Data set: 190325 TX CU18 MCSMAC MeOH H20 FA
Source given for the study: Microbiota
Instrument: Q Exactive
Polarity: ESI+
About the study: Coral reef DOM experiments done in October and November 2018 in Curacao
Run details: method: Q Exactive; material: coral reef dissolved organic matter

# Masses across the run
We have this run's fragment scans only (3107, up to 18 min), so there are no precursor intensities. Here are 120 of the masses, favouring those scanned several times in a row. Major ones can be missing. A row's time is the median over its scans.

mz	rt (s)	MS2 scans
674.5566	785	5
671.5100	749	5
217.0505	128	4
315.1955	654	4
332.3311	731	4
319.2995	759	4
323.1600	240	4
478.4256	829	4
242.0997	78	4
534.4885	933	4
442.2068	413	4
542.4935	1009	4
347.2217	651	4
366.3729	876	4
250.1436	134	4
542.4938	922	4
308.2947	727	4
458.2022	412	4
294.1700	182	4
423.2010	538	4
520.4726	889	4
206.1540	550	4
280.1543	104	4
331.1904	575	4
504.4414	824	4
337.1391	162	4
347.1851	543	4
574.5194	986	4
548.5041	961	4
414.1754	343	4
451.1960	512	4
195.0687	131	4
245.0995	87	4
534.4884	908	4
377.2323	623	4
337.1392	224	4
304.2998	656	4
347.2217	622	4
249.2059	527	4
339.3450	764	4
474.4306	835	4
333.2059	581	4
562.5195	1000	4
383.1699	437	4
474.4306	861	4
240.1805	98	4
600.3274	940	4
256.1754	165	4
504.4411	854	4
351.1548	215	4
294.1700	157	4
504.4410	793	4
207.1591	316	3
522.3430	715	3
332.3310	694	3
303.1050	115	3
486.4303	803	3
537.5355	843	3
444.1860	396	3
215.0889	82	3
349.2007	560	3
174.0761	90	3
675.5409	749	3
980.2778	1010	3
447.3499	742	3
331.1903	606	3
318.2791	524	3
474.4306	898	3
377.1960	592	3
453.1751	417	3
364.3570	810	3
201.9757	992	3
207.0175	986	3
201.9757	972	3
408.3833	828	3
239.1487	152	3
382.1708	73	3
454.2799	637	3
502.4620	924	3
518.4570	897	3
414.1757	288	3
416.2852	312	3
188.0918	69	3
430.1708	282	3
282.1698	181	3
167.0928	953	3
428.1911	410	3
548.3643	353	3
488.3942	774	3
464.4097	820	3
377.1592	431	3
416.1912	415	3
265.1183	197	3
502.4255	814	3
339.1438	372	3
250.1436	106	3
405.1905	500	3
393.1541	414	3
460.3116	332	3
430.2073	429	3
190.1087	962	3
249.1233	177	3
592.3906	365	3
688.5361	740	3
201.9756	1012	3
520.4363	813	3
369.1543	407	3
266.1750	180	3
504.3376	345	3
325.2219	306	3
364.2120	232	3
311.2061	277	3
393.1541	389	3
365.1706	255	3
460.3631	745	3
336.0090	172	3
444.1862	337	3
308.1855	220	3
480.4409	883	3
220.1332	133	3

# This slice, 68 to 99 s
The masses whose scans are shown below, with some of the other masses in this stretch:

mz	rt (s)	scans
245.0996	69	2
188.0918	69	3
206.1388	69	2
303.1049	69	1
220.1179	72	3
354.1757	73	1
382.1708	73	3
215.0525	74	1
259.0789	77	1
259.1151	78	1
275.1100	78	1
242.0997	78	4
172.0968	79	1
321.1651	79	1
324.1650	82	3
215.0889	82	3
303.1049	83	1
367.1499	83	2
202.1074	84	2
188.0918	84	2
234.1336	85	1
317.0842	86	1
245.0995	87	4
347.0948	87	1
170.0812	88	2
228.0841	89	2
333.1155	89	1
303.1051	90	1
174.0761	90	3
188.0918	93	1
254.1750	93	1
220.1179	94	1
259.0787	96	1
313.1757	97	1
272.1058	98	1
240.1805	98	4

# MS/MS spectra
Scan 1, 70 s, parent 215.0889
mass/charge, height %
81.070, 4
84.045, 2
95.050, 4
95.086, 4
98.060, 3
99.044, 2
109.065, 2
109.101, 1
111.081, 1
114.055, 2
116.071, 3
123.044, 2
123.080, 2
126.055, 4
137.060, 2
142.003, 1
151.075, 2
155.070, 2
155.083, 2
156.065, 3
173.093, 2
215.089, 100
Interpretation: Ion formula probably C8H16NaO5+. This spectrum alone may not be enough to confirm it.
Assigned peaks: 215.089 C8H16NaO5+ precursor | 155.070 C8H11O3+ | 137.060 C8H9O2+ | 123.080 C8H11O+ | 123.044 C7H7O2+ | 111.081 C7H11O+ | 109.065 C7H9O+ | 99.044 C5H7O2+ | 95.086 C7H11+ | 95.050 C6H7O+ | 81.070 C6H9+

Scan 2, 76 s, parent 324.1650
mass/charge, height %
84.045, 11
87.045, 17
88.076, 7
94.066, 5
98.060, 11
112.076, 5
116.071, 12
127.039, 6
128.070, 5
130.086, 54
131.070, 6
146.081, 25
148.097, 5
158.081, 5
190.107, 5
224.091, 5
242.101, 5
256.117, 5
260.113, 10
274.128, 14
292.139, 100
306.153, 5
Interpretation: Ion C13H26NO8+, likely [M+H]+ of C13H25NO8; structure open. Class: Organooxygen compounds.
Assigned peaks: 274.128 C12H20NO6+ | 260.113 C11H18NO6+ | 190.107 C8H16NO4+ | 158.081 C7H12NO3+ | 148.097 C6H14NO3+ | 146.081 C6H12NO3+ | 131.070 C6H11O3+ | 130.086 C6H12NO2+ | 128.070 C6H10NO2+ | 127.039 C6H7O3+ | 116.071 C5H10NO2+ | 112.076 C6H10NO+ | 98.060 C5H8NO+ | 94.066 C6H8N+ | 88.076 C4H10NO+ | 87.045 C4H7O2+ | 84.045 C4H6NO+

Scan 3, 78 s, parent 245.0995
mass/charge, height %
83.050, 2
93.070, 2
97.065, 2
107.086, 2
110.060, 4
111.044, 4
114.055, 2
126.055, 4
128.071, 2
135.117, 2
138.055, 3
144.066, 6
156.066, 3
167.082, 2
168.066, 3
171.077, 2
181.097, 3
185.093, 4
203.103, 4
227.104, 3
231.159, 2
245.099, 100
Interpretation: Ion formula probably C9H18NaO6+. This spectrum alone may not be enough to confirm it.

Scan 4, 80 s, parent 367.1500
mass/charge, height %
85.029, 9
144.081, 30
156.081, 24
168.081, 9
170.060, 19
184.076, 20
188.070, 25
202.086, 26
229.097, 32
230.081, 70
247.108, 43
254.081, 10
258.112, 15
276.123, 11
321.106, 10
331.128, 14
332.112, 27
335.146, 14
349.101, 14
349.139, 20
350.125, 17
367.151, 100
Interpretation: [M+H]+ of C17H22N2O7; best candidate, uncertain: Tryptophan 2-C-mannoside, NC(Cc1c(C2OC(CO)C(O)C(O)C2O)[nH]c2ccccc12)C(=O)O.
Assigned peaks: 367.151 C17H23N2O7+ precursor | 350.125 C17H20NO7+ (NH3 lost) | 258.112 C15H16NO3+ | 247.108 C13H15N2O3+ | 230.081 C13H12NO3+ | 229.097 C13H13N2O2+ | 202.086 C12H12NO2+ | 188.070 C11H10NO2+ | 184.076 C12H10NO+ | 170.060 C11H8NO+ | 168.081 C12H10N+ | 156.081 C11H10N+ | 144.081 C10H10N+ | 85.029 C4H5O2+
Chance of each structure for C17H22N2O7 [M+H]+: 0.58 Tryptophan 2-C-mannoside, NC(Cc1c(C2OC(CO)C(O)C(O)C2O)[nH]c2ccccc12)C(=O)O | 0.10 O=C(O)C1Cc2c([nH]c3ccccc23)C(C(O)C(O)C(O)C(O)CO)N1 | 0.06 1-beta-D-Glucopyranosyl-L-tryptophan, NC(Cc1cn(C2OC(CO)C(O)C(O)C2O)c2ccccc12)C(=O)O | 0.26 none of these

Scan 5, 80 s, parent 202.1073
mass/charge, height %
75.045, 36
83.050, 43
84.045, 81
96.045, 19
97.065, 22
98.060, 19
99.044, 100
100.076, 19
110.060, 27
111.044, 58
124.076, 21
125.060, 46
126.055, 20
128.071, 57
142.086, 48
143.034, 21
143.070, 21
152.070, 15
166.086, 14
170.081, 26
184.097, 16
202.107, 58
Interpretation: Ion formula C9H16NO4+; adduct and structure open.
Assigned peaks: 202.107 C9H16NO4+ precursor | 184.097 C9H14NO3+ (H2O lost) | 170.081 C8H12NO3+ (CH4O lost) | 166.086 C9H12NO2+ (2 H2O lost) | 152.070 C8H10NO2+ | 143.070 C7H11O3+ (C2H5NO lost) | 143.034 C6H7O4+ (C3H9N lost) | 142.086 C7H12NO2+ (C2H4O2 lost) | 128.071 C6H10NO2+ (C3H6O2 lost) | 126.055 C6H8NO2+ (C3H8O2 lost) | 125.060 C7H9O2+ (C2H7NO2 lost) | 124.076 C7H10NO+ (C2H6O3 lost) | 111.044 C6H7O2+ (C3H9NO2 lost) | 110.060 C6H8NO+ (C3H8O3 lost) | 100.076 C5H10NO+ | 99.044 C5H7O2+ | 98.060 C5H8NO+ | 97.065 C6H9O+ | 96.045 C5H6NO+ | 84.045 C4H6NO+ | 83.050 C5H7O+ | 75.045 C3H7O2+

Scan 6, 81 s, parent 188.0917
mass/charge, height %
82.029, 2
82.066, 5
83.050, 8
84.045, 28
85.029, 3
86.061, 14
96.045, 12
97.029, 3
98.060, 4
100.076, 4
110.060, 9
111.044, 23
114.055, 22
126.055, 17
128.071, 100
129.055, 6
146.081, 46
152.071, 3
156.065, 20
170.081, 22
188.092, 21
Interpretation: Ion formula C8H14NO4+; adduct and structure open. Class: Organooxygen compounds. May be an in-source fragment.
Assigned peaks: 188.092 C8H14NO4+ precursor | 170.081 C8H12NO3+ (H2O lost) | 156.065 C7H10NO3+ (CH4O lost) | 146.081 C6H12NO3+ (C2H2O lost) | 129.055 C6H9O3+ (C2H5NO lost) | 128.071 C6H10NO2+ (C2H4O2 lost) | 126.055 C6H8NO2+ (C2H6O2 lost) | 114.055 C5H8NO2+ (C3H6O2 lost) | 111.044 C6H7O2+ (C2H7NO2 lost) | 110.060 C6H8NO+ (C2H6O3 lost) | 96.045 C5H6NO+ (C3H8O3 lost) | 86.061 C4H8NO+ | 84.045 C4H6NO+ | 83.050 C5H7O+ | 82.066 C5H8N+

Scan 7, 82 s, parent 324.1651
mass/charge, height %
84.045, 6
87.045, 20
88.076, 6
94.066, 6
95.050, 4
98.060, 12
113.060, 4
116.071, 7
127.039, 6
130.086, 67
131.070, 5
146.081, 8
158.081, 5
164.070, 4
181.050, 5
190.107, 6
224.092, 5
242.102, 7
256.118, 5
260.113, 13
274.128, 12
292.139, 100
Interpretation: Precursor loses CH4O to 292.139. By mass alone: 158.081 C7H12NO3+, 146.081 C6H12NO3+, 131.070 C6H11O3+, 130.086 C6H12NO2+, 116.071 C5H10NO2+, 98.060 C5H8NO+, 94.066 C6H8N+, 88.076 C4H10NO+, 87.045 C4H7O2+, 84.045 C4H6NO+.

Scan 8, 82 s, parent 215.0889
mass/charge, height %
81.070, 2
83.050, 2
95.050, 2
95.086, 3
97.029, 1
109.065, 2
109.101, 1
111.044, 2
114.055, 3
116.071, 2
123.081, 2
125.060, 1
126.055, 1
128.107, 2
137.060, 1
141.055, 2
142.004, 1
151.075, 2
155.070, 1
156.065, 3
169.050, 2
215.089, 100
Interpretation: By mass alone: 169.050 C8H9O4+, 141.055 C7H9O3+.

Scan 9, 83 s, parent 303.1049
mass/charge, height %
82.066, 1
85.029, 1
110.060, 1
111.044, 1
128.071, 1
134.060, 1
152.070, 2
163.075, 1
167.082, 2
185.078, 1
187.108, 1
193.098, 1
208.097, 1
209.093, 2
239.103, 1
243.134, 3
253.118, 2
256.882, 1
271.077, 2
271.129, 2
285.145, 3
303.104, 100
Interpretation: By mass alone: 167.082 C8H11N2O2+, 134.060 C8H8NO+, 128.071 C6H10NO2+, 111.044 C6H7O2+, 110.060 C6H8NO+, 85.029 C4H5O2+, 82.066 C5H8N+.

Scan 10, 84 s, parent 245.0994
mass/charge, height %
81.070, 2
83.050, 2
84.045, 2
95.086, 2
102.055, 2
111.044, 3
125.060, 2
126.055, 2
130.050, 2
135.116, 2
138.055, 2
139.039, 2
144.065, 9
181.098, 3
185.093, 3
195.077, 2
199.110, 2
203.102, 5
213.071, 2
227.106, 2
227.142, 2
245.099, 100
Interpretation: Ion formula probably C9H18NaO6+. This spectrum alone may not be enough to confirm it.

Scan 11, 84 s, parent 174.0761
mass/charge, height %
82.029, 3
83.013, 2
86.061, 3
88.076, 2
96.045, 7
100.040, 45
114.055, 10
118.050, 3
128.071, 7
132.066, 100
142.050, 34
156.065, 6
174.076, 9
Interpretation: Ion C7H12NO4+, likely [M+H]+ of C7H11NO4; structure open.
Assigned peaks: 174.076 C7H12NO4+ precursor | 156.065 C7H10NO3+ (H2O lost) | 142.050 C6H8NO3+ (CH4O lost) | 132.066 C5H10NO3+ (C2H2O lost) | 128.071 C6H10NO2+ (CH2O2 lost) | 114.055 C5H8NO2+ (C2H4O2 lost) | 100.040 C4H6NO2+ (C3H6O2 lost) | 96.045 C5H6NO+ (C2H6O3 lost)

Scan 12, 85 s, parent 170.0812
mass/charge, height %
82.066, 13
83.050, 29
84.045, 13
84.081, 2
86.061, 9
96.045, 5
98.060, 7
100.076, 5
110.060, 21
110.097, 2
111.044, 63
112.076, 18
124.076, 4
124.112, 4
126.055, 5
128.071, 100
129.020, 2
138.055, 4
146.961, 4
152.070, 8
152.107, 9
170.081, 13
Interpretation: Ion formula C8H12NO3+; adduct and structure open.
Assigned peaks: 170.081 C8H12NO3+ precursor | 152.070 C8H10NO2+ (H2O lost) | 128.071 C6H10NO2+ (C2H2O lost) | 126.055 C6H8NO2+ (C2H4O lost) | 124.076 C7H10NO+ (CH2O2 lost) | 112.076 C6H10NO+ (C2H2O2 lost) | 111.044 C6H7O2+ (C2H5NO lost) | 110.060 C6H8NO+ (C2H4O2 lost) | 100.076 C5H10NO+ (C3H2O2 lost) | 98.060 C5H8NO+ (C3H4O2 lost) | 96.045 C5H6NO+ (C3H6O2 lost) | 86.061 C4H8NO+ (C4H4O2 lost) | 84.045 C4H6NO+ (C4H6O2 lost) | 83.050 C5H7O+ (C3H5NO2 lost) | 82.066 C5H8N+ (C3H4O3 lost)

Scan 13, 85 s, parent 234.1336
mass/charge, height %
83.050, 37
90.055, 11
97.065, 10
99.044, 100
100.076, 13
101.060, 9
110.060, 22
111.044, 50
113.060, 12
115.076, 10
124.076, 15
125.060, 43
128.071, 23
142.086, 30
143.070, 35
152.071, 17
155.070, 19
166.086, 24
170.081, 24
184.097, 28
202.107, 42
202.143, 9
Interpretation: [M+H]+ of C10H19NO5; a weak lead is N-(4-hydroxy-2,5-dimethoxy-6-methyloxan-3-yl)acetamide, COC1OC(C)C(OC)C(O)C1NC(C)=O or something close to it.
Assigned peaks: 202.107 C9H16NO4+ (CH4O lost) | 184.097 C9H14NO3+ | 170.081 C8H12NO3+ | 166.086 C9H12NO2+ | 155.070 C8H11O3+ | 152.071 C8H10NO2+ | 143.070 C7H11O3+ (C3H9NO2 lost) | 142.086 C7H12NO2+ (C3H8O3 lost) | 128.071 C6H10NO2+ | 125.060 C7H9O2+ | 124.076 C7H10NO+ | 115.076 C6H11O2+ | 113.060 C6H9O2+ | 111.044 C6H7O2+ | 110.060 C6H8NO+ | 101.060 C5H9O2+ | 100.076 C5H10NO+ | 99.044 C5H7O2+ | 97.065 C6H9O+ | 90.055 C3H8NO2+ | 83.050 C5H7O+

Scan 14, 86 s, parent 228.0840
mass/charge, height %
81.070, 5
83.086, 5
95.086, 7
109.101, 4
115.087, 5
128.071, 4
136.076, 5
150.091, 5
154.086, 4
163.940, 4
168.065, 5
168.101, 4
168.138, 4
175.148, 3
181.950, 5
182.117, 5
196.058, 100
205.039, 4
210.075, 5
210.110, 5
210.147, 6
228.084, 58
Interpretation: Ion C8H15NNaO5+, likely [M+Na]+ of C8H15NO5; structure open.
Assigned peaks: 228.084 C8H15NNaO5+ precursor | 210.075 C8H13NNaO4+ (H2O lost) | 196.058 C7H11NNaO4+ (CH4O lost) | 136.076 C8H10NO+ | 95.086 C7H11+ | 83.086 C6H11+ | 81.070 C6H9+

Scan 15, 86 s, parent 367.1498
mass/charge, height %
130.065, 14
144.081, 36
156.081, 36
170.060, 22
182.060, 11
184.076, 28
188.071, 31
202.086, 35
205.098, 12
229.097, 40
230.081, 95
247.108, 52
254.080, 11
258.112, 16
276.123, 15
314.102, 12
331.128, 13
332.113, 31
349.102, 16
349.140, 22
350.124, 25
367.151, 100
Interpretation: Likely 1-beta-D-Glucopyranosyl-L-tryptophan, NC(Cc1cn(C2OC(CO)C(O)C(O)C2O)c2ccccc12)C(=O)O or a close isomer (C17H22N2O7, [M+H]+).
Assigned peaks: 367.151 C17H23N2O7+ precursor | 350.124 C17H20NO7+ (NH3 lost) | 349.140 C17H21N2O6+ (H2O lost) | 332.113 C17H18NO6+ (H2O + NH3 lost) | 276.123 C15H18NO4+ (C2H5NO3 lost) | 258.112 C15H16NO3+ | 247.108 C13H15N2O3+ | 230.081 C13H12NO3+ | 229.097 C13H13N2O2+ | 205.098 C11H13N2O2+ | 202.086 C12H12NO2+ | 188.071 C11H10NO2+ | 184.076 C12H10NO+ | 182.060 C12H8NO+ | 170.060 C11H8NO+ | 156.081 C11H10N+ | 144.081 C10H10N+ | 130.065 C9H8N+

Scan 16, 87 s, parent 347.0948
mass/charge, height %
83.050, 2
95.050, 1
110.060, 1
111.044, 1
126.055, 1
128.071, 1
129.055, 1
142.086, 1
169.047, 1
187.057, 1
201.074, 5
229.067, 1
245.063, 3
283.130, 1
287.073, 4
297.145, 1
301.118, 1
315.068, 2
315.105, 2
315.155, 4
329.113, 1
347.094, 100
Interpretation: Ion formula probably C12H20NaO10+.

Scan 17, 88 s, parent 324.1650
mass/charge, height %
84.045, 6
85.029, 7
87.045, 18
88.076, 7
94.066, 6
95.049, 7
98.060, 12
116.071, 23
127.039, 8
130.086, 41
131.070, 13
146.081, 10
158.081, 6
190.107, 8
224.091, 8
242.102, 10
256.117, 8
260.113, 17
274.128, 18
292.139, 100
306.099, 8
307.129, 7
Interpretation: Ion C13H26NO8+, likely [M+H]+ of C13H25NO8; structure open. Class: Organooxygen compounds.
Assigned peaks: 274.128 C12H20NO6+ | 260.113 C11H18NO6+ | 190.107 C8H16NO4+ | 158.081 C7H12NO3+ | 146.081 C6H12NO3+ | 131.070 C6H11O3+ | 130.086 C6H12NO2+ | 127.039 C6H7O3+ | 116.071 C5H10NO2+ | 98.060 C5H8NO+ | 95.049 C6H7O+ | 94.066 C6H8N+ | 88.076 C4H10NO+ | 87.045 C4H7O2+ | 85.029 C4H5O2+ | 84.045 C4H6NO+

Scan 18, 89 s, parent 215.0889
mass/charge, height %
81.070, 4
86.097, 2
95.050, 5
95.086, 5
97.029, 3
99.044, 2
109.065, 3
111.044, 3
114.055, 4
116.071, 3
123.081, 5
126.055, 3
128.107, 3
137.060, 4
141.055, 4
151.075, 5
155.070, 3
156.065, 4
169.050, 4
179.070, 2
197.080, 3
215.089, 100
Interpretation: By mass alone: 141.055 C7H9O3+.

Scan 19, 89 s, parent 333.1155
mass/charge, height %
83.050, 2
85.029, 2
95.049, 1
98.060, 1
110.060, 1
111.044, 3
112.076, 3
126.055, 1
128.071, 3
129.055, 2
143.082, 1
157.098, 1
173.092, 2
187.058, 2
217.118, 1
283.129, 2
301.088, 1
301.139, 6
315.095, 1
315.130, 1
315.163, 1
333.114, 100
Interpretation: Precursor loses C6H10O4 to 187.058. By mass alone: 173.092 C7H13N2O3+, 157.098 C7H13N2O2+, 143.082 C6H11N2O2+, 129.055 C6H9O3+, 128.071 C6H10NO2+, 126.055 C6H8NO2+, 112.076 C6H10NO+, 111.044 C6H7O2+, 110.060 C6H8NO+, 98.060 C5H8NO+, 95.049 C6H7O+, 85.029 C4H5O2+, 83.050 C5H7O+.

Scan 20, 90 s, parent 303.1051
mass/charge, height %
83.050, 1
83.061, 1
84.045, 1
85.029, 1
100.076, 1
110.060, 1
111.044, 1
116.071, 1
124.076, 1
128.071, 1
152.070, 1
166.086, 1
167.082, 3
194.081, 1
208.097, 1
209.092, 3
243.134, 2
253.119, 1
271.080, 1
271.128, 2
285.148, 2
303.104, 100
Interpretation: Precursor loses CH4O to 271.080. By mass alone: 167.082 C8H11N2O2+, 128.071 C6H10NO2+, 124.076 C7H10NO+, 116.071 C5H10NO2+, 111.044 C6H7O2+, 110.060 C6H8NO+, 100.076 C5H10NO+, 85.029 C4H5O2+, 84.045 C4H6NO+, 83.061 C4H7N2+, 83.050 C5H7O+.

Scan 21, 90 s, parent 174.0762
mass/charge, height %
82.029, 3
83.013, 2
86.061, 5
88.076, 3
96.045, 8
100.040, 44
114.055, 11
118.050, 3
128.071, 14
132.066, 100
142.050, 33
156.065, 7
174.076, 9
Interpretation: Ion C7H12NO4+, likely [M+H]+ of C7H11NO4; structure open.
Assigned peaks: 174.076 C7H12NO4+ precursor | 156.065 C7H10NO3+ (H2O lost) | 142.050 C6H8NO3+ (CH4O lost) | 132.066 C5H10NO3+ (C2H2O lost) | 128.071 C6H10NO2+ (CH2O2 lost) | 114.055 C5H8NO2+ (C2H4O2 lost) | 100.040 C4H6NO2+ (C3H6O2 lost) | 96.045 C5H6NO+ (C2H6O3 lost) | 86.061 C4H8NO+ (C3H4O3 lost)

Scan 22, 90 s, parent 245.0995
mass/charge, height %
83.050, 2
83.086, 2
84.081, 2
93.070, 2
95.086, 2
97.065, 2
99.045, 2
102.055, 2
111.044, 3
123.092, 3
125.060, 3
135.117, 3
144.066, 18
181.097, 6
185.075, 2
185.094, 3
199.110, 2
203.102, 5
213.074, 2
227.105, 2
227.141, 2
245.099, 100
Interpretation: Precursor loses CH4O to 213.074. By mass alone: 123.092 C7H11N2+, 102.055 C4H8NO2+, 95.086 C7H11+, 93.070 C7H9+, 83.050 C5H7O+.

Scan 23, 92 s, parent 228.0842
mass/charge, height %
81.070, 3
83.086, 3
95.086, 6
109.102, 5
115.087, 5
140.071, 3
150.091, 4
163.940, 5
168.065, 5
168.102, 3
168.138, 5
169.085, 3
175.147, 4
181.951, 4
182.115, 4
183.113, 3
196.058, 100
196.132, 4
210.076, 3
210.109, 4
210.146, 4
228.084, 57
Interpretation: Ion C8H15NNaO5+, likely [M+Na]+ of C8H15NO5; structure open.
Assigned peaks: 228.084 C8H15NNaO5+ precursor | 196.058 C7H11NNaO4+ (CH4O lost) | 95.086 C7H11+

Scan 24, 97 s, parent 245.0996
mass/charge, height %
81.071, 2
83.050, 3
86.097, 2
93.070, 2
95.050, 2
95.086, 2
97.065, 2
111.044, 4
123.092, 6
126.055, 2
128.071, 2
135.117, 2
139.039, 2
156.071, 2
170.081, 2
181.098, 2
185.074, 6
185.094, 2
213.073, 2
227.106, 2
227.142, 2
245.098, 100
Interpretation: Precursor loses CH4O to 213.073. By mass alone: 128.071 C6H10NO2+, 126.055 C6H8NO2+, 123.092 C7H11N2+, 95.086 C7H11+, 95.050 C6H7O+, 93.070 C7H9+, 86.097 C5H12N+, 83.050 C5H7O+, 81.071 C6H9+.

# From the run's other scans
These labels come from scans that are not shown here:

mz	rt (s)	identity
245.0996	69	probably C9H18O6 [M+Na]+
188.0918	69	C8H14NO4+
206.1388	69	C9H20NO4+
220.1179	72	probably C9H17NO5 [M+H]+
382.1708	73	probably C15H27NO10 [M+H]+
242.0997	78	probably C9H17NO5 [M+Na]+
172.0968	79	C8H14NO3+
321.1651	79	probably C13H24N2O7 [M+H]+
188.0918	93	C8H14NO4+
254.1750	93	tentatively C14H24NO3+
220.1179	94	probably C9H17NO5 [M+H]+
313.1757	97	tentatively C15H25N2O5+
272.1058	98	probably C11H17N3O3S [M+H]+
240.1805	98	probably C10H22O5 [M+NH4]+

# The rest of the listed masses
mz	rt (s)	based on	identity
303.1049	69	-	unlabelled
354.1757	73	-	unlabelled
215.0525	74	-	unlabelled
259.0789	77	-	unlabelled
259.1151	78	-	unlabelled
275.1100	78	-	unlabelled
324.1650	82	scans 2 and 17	probably C13H25NO8 [M+H]+
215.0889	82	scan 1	tentatively C8H16NaO5+
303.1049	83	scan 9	unlabelled
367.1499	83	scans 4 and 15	likely 1-beta-D-Glucopyranosyl-L-tryptophan or an isomer, C17H22N2O7 [M+H]+
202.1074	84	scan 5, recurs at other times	C9H16NO4+ (perhaps background, or a peak's tail)
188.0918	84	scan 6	C8H14NO4+
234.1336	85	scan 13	tentatively N-(4-hydroxy-2,5-dimethoxy-6-methyloxan-3-yl)acetamide or an isomer, C10H19NO5 [M+H]+
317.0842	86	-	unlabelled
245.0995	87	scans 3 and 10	tentatively C9H18NaO6+
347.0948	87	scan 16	tentatively C12H20NaO10+
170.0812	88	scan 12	C8H12NO3+
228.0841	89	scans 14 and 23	probably C8H15NO5 [M+Na]+
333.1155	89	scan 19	unlabelled
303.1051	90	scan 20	unlabelled
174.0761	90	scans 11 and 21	probably C7H11NO4 [M+H]+
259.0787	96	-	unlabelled